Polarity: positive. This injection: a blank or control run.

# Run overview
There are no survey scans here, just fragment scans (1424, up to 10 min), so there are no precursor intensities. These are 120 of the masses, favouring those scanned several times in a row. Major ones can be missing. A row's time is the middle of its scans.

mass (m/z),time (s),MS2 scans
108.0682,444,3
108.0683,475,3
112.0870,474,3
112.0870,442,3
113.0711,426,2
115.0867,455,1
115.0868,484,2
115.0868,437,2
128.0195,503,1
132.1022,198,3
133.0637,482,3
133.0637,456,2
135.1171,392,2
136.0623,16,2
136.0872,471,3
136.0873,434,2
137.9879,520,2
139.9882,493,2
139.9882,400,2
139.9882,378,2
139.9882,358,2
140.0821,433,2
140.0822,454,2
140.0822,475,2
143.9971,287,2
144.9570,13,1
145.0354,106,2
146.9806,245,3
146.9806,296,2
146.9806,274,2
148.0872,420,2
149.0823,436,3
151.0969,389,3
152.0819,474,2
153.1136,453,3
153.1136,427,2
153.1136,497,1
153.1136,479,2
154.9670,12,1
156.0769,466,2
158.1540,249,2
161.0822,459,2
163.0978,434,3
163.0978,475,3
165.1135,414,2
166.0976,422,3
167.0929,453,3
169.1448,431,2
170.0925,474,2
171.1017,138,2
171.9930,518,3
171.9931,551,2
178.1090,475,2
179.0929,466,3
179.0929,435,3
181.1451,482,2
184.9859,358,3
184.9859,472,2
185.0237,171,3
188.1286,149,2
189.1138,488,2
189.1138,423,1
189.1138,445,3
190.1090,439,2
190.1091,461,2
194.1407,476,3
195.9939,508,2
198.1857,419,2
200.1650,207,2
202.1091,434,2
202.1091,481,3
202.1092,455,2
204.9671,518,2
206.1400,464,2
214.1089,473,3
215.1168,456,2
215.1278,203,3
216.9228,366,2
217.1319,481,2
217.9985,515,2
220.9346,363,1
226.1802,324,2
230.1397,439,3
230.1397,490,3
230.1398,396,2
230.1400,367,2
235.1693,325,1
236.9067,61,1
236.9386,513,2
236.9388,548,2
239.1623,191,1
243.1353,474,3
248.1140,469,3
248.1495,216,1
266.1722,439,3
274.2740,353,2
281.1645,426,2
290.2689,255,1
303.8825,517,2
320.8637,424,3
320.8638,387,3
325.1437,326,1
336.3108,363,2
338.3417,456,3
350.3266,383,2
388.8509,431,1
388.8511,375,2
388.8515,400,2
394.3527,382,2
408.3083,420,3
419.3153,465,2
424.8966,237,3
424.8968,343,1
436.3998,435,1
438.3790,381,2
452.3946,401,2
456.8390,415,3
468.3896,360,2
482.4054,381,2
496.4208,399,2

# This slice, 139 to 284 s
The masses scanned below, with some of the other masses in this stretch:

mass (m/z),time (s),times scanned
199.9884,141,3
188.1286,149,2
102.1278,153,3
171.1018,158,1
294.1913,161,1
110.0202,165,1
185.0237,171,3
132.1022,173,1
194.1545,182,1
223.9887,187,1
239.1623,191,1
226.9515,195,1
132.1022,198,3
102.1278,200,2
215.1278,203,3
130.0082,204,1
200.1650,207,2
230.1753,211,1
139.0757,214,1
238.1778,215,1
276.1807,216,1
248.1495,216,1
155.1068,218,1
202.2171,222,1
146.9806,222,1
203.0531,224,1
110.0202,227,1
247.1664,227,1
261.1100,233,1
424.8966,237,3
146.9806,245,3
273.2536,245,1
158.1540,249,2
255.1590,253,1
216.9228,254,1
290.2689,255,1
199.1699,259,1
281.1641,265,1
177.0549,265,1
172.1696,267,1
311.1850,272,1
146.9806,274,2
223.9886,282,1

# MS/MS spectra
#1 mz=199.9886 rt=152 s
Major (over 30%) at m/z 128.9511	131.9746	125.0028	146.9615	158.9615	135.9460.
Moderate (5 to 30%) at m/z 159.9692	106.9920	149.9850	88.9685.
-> Reads as inorganic or metal-containing ion.

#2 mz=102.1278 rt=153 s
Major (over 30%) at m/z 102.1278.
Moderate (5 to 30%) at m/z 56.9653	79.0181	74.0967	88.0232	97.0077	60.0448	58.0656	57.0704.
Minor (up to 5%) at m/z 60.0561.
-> Mass differences fit C2H4 to 74.0967, C2H7N to 57.0704. Assigned ions: 74.0967 C4H12N+, 58.0656 C3H8N+, 57.0704 C4H9+. C6H16N+; most likely C6H15N as [M+H]+. No structure assigned.

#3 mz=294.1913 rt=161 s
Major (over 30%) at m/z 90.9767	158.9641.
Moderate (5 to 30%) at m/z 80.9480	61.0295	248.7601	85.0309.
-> Reads as inorganic or metal-containing ion.

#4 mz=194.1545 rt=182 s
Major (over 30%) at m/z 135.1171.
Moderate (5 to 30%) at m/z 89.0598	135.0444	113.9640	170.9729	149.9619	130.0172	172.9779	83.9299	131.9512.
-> Ion formula probably C12H20NO+. This spectrum alone may not be enough to confirm it.

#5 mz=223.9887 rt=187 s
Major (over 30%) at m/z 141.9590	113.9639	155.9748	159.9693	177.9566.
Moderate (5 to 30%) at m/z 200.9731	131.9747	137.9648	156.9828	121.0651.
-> Reads as inorganic or metal-containing ion.

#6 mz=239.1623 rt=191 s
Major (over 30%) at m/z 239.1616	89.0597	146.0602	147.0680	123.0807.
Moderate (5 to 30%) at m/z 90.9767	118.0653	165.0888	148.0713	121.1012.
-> Small ions: 121.1012 C9H13+, 89.0597 C4H9O2+. No formula scored well. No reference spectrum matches.

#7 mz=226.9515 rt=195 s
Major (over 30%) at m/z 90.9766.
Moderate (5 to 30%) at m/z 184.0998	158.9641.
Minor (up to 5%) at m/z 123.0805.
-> Reads as salt cluster ion.

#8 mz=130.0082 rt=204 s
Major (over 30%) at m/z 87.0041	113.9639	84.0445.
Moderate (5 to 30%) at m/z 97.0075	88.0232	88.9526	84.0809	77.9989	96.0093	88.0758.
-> No formula scored well. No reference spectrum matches.

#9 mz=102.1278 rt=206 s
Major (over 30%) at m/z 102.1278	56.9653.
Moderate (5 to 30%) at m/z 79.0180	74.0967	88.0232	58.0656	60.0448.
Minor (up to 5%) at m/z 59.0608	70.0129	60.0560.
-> Mass differences fit C2H4 to 74.0967. Peaks explained: 74.0967 C4H12N+, 58.0656 C3H8N+. C6H16N+; most likely C6H15N as [M+H]+. No structure assigned.

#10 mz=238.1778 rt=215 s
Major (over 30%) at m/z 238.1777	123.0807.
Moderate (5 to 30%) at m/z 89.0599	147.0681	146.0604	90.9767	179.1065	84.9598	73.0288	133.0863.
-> Composition C12H25NNaO2+; not identified further. Another ion of the same compound would help confirm this.

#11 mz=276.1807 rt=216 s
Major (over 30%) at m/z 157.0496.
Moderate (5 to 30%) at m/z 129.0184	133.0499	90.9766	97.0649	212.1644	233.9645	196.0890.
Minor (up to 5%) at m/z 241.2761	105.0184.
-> Small ions: 133.0499 C5H9O4+, 97.0649 C6H9O+. No formula scored well. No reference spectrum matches.

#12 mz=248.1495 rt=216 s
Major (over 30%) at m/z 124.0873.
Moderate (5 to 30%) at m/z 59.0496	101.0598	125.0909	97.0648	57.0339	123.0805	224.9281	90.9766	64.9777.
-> Ion formula probably C11H22NO5+. A better scan would help confirm this.

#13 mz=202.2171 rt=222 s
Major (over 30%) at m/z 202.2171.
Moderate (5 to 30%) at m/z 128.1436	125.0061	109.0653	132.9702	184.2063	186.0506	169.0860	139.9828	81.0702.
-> Mass differences fit H2O to 184.2063. Fragments: 184.2063 C12H26N+, 128.1436 C8H18N+, 81.0702 C6H9+. Ion formula probably C12H28NO+.

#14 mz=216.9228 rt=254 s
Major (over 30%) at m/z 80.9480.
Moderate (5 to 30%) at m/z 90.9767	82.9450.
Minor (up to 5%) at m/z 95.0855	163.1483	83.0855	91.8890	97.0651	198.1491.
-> Reads as salt cluster ion (C2O2ClF3Na3+).

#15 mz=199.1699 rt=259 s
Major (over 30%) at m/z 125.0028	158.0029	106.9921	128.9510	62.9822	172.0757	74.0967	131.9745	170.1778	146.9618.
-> C12H23O2+; most likely C12H22O2 as [M+H]+. No structure assigned. Some main peaks are unassigned, so the spectrum may be mixed.

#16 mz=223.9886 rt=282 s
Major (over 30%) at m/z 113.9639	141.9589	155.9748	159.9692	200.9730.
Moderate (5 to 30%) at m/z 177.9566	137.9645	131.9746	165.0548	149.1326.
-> Reads as inorganic or metal-containing ion.

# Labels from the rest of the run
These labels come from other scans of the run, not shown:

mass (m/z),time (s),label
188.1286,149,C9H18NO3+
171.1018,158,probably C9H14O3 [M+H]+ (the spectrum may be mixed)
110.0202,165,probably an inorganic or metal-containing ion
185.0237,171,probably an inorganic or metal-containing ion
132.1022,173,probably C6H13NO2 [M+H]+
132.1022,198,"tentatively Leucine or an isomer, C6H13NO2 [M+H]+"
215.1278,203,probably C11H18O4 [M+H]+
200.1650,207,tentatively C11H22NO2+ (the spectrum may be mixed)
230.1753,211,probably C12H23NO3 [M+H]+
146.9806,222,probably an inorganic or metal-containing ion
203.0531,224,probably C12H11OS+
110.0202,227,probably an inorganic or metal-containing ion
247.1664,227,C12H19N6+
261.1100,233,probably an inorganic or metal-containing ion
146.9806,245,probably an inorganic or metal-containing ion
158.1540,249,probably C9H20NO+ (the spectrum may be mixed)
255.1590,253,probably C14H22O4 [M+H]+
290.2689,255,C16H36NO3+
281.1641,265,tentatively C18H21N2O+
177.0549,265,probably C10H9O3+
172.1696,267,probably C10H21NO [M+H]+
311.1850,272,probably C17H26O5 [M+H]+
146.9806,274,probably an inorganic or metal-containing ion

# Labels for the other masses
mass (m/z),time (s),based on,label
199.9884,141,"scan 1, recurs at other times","probably an inorganic or metal-containing ion (perhaps background, or a peak's tail)"
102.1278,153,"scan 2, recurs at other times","probably C6H15N [M+H]+ (perhaps background, or a peak's tail)"
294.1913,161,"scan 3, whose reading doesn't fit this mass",unknown
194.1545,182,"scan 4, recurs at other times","tentatively C12H20NO+ (perhaps background, or a peak's tail)"
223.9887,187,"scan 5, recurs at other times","probably an inorganic or metal-containing ion (perhaps background, or a peak's tail)"
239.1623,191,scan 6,unknown
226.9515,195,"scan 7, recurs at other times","probably a salt cluster ion (perhaps background, or a peak's tail)"
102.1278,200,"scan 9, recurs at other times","probably C6H15N [M+H]+ (perhaps background, or a peak's tail)"
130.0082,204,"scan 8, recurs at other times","unknown (perhaps background, or a peak's tail)"
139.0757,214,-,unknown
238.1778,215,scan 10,probably C12H25NNaO2+
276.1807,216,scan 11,unknown
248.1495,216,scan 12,tentatively C11H22NO5+
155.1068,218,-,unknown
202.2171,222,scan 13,tentatively C12H28NO+
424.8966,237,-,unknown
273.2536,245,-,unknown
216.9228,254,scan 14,probably a salt cluster ion
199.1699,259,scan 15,probably C12H22O2 [M+H]+ (the spectrum may be mixed)
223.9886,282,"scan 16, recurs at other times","probably an inorganic or metal-containing ion (perhaps background, or a peak's tail)"